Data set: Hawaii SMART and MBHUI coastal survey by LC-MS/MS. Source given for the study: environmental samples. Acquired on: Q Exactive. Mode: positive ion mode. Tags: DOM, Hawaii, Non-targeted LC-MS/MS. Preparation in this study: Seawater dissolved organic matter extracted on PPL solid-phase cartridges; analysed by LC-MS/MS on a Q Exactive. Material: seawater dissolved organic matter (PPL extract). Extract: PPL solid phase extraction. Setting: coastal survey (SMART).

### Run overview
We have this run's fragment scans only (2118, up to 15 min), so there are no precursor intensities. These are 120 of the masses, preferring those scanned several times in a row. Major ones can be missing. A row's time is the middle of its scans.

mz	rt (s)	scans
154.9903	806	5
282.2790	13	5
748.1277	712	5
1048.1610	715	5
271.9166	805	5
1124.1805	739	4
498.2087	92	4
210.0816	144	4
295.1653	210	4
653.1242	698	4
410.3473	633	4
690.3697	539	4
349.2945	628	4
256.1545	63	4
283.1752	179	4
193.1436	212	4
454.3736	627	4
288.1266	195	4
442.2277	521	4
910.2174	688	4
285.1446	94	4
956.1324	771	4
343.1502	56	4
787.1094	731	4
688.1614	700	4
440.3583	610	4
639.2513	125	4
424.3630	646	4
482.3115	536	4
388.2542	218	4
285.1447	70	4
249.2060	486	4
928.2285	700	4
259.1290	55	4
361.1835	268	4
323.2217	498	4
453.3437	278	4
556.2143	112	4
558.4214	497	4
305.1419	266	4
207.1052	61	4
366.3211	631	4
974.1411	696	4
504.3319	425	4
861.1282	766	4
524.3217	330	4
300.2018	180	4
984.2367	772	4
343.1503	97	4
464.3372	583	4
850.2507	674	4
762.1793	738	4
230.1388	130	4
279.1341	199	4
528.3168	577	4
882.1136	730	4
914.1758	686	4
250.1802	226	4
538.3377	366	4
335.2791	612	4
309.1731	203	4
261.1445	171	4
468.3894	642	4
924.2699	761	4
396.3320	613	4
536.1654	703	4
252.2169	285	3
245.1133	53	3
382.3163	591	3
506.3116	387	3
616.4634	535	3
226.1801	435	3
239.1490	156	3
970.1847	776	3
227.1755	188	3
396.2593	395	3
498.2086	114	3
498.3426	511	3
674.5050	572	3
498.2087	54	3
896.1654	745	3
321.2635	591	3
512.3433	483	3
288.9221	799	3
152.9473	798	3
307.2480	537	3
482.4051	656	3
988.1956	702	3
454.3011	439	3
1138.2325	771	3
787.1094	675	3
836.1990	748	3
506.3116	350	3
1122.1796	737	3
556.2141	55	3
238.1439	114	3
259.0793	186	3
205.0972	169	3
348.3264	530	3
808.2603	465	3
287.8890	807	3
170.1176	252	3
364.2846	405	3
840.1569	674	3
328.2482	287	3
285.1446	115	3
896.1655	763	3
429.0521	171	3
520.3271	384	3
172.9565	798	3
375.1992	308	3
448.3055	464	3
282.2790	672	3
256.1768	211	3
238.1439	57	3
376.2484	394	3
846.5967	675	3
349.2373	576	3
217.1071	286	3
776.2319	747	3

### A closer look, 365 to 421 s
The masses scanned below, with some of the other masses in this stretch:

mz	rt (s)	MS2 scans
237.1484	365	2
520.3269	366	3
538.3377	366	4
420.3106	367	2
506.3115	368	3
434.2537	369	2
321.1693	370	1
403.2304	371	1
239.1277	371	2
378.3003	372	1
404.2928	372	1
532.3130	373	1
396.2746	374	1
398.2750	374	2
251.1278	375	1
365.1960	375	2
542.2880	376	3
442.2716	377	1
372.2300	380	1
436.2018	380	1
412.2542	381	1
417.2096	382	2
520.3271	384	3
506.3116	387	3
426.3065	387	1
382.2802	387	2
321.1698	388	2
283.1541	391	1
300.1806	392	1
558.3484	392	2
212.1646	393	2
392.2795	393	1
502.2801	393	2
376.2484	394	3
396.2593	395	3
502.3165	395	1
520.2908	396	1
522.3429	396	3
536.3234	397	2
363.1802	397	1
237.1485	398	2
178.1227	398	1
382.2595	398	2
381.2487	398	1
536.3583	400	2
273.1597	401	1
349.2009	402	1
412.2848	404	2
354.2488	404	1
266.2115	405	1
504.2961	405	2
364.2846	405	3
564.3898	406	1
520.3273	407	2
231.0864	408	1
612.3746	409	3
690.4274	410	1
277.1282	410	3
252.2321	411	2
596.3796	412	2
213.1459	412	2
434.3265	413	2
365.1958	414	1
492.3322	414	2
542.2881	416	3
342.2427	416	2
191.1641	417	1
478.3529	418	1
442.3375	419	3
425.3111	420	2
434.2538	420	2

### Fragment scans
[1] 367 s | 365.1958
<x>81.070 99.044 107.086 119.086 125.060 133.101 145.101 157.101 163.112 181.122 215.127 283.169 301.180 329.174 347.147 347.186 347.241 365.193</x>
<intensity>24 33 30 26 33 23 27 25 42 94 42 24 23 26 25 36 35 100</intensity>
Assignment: Precursor loses H2O to 347.186, CH2O2 + H2O to 301.180. Low-mass fragments fit 163.112 C11H15O+, 145.101 C11H13+, 125.060 C7H9O2+, 107.086 C8H11+, 99.044 C5H7O2+. No formula scored well. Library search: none.

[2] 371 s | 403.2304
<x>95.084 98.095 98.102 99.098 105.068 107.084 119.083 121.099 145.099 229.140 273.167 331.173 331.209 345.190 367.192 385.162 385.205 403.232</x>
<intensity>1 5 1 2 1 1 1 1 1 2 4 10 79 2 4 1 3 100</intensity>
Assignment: Ion C18H36NaO8+, likely [M+Na]+ of C18H36O8; structure open. (p = 0.93). Likely class: Carboxylic acids and derivatives.
Possible structures for C18H36O8 [M+Na]+ (probability):
CCC(C)COCCOCCOCCOCCOCCOCCC(=O)O (27%)
CCCCCOCCOCCOCCOCCOCCOCCC(=O)O (22%)
CC(O)COC(C)COC(C)COC(C)COC(C)COCCC(=O)O (5%)
something else (46%)

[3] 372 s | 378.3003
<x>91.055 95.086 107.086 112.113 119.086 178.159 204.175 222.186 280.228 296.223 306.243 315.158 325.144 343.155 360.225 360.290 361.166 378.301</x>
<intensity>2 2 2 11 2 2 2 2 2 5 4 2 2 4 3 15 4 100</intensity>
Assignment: The ion is C23H40NO3+. (p = 1.00)

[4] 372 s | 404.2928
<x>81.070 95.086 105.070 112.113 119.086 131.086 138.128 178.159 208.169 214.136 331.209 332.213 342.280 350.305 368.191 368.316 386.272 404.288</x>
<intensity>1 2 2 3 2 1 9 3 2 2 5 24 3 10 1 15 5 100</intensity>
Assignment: Precursor loses HCl to 368.316. Low-mass fragments fit 138.128 C9H16N+, 119.086 C9H11+, 112.113 C7H14N+, 105.070 C8H9+, 95.086 C7H11+. No formula scored well. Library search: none.

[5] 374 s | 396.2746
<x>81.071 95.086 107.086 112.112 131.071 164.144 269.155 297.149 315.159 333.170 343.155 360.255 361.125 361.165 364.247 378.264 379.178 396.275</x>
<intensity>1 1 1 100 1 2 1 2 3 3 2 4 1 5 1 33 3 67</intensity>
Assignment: Ion C22H38NO5+, likely [M+H]+ of C22H37NO5; structure open. (p = 0.75)

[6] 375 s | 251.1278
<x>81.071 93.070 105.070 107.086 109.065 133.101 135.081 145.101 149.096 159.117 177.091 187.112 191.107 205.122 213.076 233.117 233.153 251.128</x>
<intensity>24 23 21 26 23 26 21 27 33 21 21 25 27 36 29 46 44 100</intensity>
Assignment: Ion C14H19O4+, likely [M+H]+ of C14H18O4; structure open. (p = 0.94)

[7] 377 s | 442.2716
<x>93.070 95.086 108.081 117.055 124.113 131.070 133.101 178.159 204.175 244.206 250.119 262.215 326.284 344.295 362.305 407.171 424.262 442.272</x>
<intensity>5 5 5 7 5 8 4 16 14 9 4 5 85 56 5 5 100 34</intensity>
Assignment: Precursor loses H2O to 424.262, H3PO4 to 344.295. Low-mass fragments fit 131.070 C6H11O3+, 124.113 C8H14N+, 117.055 C5H9O3+, 108.081 C7H10N+. Tentative formulas, best first: C23H41NO5P+ 0.71; C24H41ClNO4+ 0.12. If right, neutral C23H40NO5P, [M+H]+. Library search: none.

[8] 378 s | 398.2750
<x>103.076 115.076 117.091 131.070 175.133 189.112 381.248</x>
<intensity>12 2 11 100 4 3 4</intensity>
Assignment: Comes out with scan 2, and the two masses fit one molecule, C18H36O8, as [M+Na]+ there and [M+NH4]+ here. That would make the ion C18H40NO8+.
Possible structures for C18H36O8 [M+NH4]+ (probability):
CC(O)COC(C)COC(C)COC(C)COC(C)COC(C)C(=O)O (in silico) (14%)
CC(O)COC(C)COC(C)COC(C)C(=O)OC(C)COC(C)CO (5%)
something else (81%)

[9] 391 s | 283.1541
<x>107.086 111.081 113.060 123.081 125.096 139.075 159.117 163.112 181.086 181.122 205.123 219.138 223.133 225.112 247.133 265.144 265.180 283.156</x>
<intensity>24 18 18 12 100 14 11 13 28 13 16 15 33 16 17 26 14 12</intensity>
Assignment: Ion C15H23O5+, likely [M+H]+ of C15H22O5; structure open. (p = 0.92)

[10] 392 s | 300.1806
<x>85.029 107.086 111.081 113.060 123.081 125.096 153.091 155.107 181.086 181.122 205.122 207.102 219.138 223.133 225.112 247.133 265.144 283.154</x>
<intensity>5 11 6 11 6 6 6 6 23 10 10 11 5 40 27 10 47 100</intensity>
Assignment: Appears at about the same time as scan 9, and together they fit one molecule, C15H22O5, as [M+H]+ there and [M+NH4]+ here. So this ion is probably C15H26NO5+.

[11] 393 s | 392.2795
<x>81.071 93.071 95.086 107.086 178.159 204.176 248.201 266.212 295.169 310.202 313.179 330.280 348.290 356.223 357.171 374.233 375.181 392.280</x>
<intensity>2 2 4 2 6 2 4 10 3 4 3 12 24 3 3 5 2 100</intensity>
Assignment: The ion is C23H38NO4+. (p = 0.97)

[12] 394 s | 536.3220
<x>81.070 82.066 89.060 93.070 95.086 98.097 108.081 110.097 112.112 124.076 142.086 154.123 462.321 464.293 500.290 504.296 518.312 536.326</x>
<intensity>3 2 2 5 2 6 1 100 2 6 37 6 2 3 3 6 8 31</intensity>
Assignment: Precursor ion composition C29H46NO8+; no structure assigned.

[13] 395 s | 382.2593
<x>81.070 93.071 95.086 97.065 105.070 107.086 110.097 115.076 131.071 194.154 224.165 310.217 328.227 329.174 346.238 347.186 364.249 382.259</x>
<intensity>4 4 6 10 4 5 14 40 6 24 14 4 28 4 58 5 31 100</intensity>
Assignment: Best ion formula, uncertain: C21H36NO5+. (p = 0.65)

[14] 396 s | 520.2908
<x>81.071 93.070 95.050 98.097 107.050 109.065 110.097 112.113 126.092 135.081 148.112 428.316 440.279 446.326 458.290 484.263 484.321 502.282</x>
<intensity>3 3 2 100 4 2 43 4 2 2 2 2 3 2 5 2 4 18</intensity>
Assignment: Best ion formula, uncertain: C28H42NO8+. This ion alone may not settle the call. (p = 0.82)

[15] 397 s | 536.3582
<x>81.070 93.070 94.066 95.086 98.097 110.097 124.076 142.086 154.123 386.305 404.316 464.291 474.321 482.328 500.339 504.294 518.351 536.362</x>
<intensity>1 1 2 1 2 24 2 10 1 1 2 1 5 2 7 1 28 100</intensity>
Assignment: Best ion formula, uncertain: C30H50NO7+. (p = 0.82)

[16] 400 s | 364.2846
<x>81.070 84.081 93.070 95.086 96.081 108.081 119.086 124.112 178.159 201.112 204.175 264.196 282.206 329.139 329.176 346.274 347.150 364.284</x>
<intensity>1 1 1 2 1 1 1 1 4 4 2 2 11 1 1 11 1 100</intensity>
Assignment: The ion is C22H38NO3+. (p = 1.00)

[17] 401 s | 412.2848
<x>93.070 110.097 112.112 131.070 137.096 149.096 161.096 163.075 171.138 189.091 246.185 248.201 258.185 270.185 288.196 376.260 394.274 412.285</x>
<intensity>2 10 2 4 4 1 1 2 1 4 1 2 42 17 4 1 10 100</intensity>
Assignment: The ion is C26H38NO3+. (p = 1.00)

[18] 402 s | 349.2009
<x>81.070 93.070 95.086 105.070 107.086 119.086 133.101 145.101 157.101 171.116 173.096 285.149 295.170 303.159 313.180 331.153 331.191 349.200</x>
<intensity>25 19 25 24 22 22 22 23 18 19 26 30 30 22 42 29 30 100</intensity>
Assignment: The ion is C20H29O5+. (p = 1.00)

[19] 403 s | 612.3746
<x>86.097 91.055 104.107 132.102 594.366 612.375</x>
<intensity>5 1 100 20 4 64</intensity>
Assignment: Low-mass fragments fit 132.102 C6H14NO2+, 104.107 C5H14NO+. Tentative formulas, best first: C32H54NO10+ 0.86. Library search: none.

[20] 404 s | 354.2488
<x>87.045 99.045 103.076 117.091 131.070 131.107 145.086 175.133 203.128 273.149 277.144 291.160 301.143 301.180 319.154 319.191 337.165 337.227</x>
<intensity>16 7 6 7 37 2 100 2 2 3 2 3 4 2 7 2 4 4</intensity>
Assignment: Ion C16H36NO7+, likely [M+NH4]+ of C16H32O7; structure open. (p = 0.93)

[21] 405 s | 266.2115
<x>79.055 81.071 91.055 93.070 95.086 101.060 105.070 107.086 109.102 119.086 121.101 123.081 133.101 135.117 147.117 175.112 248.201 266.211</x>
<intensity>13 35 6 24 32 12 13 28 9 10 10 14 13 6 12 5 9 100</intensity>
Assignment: The ion is C16H28NO2+. (p = 1.00)

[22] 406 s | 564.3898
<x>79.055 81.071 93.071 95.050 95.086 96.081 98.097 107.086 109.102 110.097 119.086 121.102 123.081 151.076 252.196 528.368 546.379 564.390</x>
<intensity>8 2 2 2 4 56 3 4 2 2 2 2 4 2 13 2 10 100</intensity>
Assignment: The ion is C32H54NO7+. (p = 0.93)

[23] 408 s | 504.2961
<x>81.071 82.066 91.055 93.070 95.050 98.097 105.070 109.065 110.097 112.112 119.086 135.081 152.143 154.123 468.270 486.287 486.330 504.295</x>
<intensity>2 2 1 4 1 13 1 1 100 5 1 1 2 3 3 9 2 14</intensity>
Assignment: Formula only (level 4): ion C28H42NO7+; adduct uncertain.

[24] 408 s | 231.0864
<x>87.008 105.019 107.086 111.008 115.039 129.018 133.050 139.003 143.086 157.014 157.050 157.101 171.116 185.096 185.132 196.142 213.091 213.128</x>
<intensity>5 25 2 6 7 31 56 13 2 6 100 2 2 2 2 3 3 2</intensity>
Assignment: Ion C10H15O6+, likely [M+H]+ of C10H14O6; structure open. (p = 0.77).
Possible structures (probability):
5-ethoxy-3-ethoxycarbonyl-3-hydroxy-5-oxopentanoic acid, CCOC(=O)CC(O)(CC(=O)O)C(=O)OCC as [M+H-H2O]+ (7%)
CCOC(=O)CC(=O)CC(=O)C(=O)OCC as [M+H]+ (in silico) (6%)
CCOC(=O)CC(O)(CC(=O)OCC)C(=O)O as [M+H-H2O]+ (5%)
something else (82%)

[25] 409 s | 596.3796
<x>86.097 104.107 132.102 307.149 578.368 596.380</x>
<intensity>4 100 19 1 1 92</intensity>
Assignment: C32H54NO9+ fits the precursor's mass; [M+H]+ of C32H53NO9. Structure not assigned.

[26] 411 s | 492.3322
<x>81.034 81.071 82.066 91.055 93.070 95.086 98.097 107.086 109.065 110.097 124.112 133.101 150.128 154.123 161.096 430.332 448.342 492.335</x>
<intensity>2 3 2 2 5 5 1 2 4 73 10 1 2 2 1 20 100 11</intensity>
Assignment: The ion is C28H46NO6+. (p = 0.96)

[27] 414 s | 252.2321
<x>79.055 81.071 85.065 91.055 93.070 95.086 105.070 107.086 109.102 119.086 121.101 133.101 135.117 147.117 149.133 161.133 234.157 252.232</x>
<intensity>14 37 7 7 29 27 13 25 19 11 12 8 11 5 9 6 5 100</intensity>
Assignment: The ion is C16H30NO+. (p = 0.99)

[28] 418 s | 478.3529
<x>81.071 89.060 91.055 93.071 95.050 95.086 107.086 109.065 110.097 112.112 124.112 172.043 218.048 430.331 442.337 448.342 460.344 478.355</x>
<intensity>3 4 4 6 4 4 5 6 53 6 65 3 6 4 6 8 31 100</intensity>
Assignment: The ion is C28H48NO5+. (p = 1.00)

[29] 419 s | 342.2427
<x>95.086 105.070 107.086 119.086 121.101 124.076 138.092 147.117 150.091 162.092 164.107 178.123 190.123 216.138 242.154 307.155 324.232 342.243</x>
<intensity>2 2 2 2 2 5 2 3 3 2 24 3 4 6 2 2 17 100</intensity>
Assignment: The ion is C22H32NO2+. (p = 1.00)

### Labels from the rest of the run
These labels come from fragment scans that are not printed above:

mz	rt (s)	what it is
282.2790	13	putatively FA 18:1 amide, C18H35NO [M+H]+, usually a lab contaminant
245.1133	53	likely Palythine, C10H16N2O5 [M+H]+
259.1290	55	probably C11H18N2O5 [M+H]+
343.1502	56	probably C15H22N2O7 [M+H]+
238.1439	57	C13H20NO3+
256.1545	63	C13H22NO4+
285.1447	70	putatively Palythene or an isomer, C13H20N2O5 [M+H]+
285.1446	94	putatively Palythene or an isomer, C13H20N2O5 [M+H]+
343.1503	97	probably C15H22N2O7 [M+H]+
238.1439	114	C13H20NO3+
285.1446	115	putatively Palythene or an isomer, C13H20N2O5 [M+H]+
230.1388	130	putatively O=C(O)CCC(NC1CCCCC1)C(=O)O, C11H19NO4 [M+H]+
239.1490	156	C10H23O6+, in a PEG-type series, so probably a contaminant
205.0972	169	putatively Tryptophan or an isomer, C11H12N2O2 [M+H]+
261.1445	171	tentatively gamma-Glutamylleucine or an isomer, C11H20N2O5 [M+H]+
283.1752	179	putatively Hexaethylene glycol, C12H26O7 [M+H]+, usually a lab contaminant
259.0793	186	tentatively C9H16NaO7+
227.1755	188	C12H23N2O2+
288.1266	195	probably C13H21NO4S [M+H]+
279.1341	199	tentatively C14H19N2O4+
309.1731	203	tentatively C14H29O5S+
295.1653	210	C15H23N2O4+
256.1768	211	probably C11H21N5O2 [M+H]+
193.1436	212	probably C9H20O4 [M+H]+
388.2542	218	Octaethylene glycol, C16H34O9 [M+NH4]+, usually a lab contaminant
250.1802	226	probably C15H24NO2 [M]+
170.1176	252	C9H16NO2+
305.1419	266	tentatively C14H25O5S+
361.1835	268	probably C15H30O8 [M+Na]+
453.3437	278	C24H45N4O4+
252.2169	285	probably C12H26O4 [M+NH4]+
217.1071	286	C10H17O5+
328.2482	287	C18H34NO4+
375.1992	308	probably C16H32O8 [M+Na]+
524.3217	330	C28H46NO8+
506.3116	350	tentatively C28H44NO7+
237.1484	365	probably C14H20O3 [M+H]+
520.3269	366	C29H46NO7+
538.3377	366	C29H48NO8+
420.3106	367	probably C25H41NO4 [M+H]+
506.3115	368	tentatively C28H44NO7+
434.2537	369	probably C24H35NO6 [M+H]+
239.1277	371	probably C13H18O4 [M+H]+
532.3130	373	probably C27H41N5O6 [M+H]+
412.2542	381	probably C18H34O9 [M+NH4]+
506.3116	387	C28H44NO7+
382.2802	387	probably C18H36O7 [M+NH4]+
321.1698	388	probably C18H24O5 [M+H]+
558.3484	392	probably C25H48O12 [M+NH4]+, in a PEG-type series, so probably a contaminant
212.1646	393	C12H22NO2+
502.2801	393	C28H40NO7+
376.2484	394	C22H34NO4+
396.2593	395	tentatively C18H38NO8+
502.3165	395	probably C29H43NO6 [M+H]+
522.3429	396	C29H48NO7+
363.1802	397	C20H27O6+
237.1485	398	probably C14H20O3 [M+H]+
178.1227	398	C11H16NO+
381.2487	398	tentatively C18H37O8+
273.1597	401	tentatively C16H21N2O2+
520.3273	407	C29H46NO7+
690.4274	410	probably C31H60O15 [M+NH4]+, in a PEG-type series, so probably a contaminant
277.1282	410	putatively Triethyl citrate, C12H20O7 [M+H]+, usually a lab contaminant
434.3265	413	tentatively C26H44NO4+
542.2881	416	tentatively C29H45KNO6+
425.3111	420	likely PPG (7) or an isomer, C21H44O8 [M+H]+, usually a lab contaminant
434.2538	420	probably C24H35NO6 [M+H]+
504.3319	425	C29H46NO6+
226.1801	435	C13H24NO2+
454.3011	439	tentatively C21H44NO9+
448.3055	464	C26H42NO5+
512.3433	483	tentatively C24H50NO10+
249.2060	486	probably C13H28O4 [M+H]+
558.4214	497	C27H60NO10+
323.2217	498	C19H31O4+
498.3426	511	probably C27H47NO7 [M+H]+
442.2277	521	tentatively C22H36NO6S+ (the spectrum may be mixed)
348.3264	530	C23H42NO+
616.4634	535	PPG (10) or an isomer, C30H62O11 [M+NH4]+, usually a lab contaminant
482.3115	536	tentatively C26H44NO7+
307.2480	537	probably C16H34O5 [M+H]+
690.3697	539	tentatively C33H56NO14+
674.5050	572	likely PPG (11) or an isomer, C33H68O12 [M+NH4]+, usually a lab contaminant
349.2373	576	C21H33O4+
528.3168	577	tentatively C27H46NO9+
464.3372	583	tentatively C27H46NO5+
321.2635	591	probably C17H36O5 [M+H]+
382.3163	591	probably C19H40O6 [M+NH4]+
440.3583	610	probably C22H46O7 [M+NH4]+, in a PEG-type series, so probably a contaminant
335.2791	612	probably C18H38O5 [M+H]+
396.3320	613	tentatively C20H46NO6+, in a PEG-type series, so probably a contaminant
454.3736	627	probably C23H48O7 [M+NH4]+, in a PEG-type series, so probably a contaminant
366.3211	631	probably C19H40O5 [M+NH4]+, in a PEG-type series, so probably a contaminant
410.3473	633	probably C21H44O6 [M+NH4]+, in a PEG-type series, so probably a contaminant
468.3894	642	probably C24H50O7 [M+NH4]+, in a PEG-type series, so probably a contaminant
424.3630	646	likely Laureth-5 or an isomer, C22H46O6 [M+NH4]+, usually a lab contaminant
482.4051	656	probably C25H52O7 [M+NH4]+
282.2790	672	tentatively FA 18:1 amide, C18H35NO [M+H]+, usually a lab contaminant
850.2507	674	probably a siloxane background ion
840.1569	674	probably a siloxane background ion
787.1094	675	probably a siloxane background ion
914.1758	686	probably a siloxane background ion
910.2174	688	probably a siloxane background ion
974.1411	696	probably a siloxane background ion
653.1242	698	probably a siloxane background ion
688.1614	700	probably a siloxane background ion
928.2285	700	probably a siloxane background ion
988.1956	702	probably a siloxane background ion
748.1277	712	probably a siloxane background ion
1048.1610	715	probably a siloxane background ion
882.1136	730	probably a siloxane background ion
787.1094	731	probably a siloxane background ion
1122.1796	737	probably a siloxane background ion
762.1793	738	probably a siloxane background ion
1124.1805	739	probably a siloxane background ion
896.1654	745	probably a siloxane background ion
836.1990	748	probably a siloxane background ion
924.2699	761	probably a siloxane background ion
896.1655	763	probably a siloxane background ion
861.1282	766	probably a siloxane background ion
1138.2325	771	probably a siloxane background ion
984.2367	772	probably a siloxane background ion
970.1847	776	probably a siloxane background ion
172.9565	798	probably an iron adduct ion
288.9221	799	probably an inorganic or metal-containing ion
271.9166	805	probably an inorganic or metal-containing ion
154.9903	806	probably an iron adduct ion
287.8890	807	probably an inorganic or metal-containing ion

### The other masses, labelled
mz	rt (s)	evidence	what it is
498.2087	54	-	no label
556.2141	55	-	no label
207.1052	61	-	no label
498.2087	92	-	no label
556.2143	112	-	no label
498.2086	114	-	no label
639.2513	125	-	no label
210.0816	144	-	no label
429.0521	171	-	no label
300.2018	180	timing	probably [M+NH4]+ of the molecule that gives 283.1752 (putatively Hexaethylene glycol), usually a lab contaminant
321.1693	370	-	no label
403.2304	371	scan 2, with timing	probably [M+Na]+ of the molecule that gives 398.2750 (C18H36O8)
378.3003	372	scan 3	C23H40NO3+
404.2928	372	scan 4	no label
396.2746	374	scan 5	probably C22H37NO5 [M+H]+
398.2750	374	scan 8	probably C18H36O8 [M+NH4]+
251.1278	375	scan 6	probably C14H18O4 [M+H]+
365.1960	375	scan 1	no label
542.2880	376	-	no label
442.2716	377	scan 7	no label
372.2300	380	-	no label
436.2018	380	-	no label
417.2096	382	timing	probably [M+Na]+ of the molecule that gives 412.2542 (C18H34O9)
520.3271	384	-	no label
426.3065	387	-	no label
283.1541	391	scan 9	probably C15H22O5 [M+H]+
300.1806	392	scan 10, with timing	probably [M+NH4]+ of the molecule that gives 283.1541 (C15H22O5)
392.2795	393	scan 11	C23H38NO4+
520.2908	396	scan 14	tentatively C28H42NO8+
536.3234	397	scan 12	C29H46NO8+
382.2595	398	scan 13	tentatively C21H36NO5+
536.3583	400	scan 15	tentatively C30H50NO7+
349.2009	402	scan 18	C20H29O5+
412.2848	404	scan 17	C26H38NO3+
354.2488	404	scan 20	probably C16H32O7 [M+NH4]+
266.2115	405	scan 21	C16H28NO2+
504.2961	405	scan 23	C28H42NO7+
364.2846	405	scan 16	C22H38NO3+
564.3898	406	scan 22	C32H54NO7+
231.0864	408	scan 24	probably C10H14O6 [M+H]+
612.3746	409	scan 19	no label
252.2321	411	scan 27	C16H30NO+
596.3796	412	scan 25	probably C32H53NO9 [M+H]+
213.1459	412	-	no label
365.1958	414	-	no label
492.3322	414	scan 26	C28H46NO6+
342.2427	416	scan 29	C22H32NO2+
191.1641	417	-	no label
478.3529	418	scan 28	C28H48NO5+
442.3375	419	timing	probably [M+NH4]+ of the molecule that gives 425.3111 (likely PPG (7) or an isomer), usually a lab contaminant
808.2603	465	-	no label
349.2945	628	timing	probably [M+H]+ of the molecule that gives 366.3211 (C19H40O5), in a PEG-type series, so probably a contaminant
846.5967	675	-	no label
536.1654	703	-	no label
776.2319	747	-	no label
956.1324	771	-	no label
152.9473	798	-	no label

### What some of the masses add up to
- At 179 s, 2 masses probably come from one molecule, putatively Hexaethylene glycol (C12H26O7), usually a lab contaminant: 283.1752 [M+H]+ and 300.2018 [M+NH4]+.
- At 374 s, 2 masses probably come from one molecule, C18H36O8: 398.2750 [M+NH4]+ and 403.2304 [M+Na]+.
- At 381 s, 2 masses probably come from one molecule, C18H34O9: 412.2542 [M+NH4]+ and 417.2096 [M+Na]+.
- At 391 s, 2 masses probably come from one molecule, C15H22O5: 283.1541 [M+H]+ and 300.1806 [M+NH4]+.
- At 420 s, 2 masses probably come from one molecule, likely PPG (7) or an isomer (C21H44O8), usually a lab contaminant: 425.3111 [M+H]+ and 442.3375 [M+NH4]+.
- At 631 s, 2 masses probably come from one molecule, C19H40O5, in a PEG-type series, so probably a contaminant: 366.3211 [M+NH4]+ and 349.2945 [M+H]+.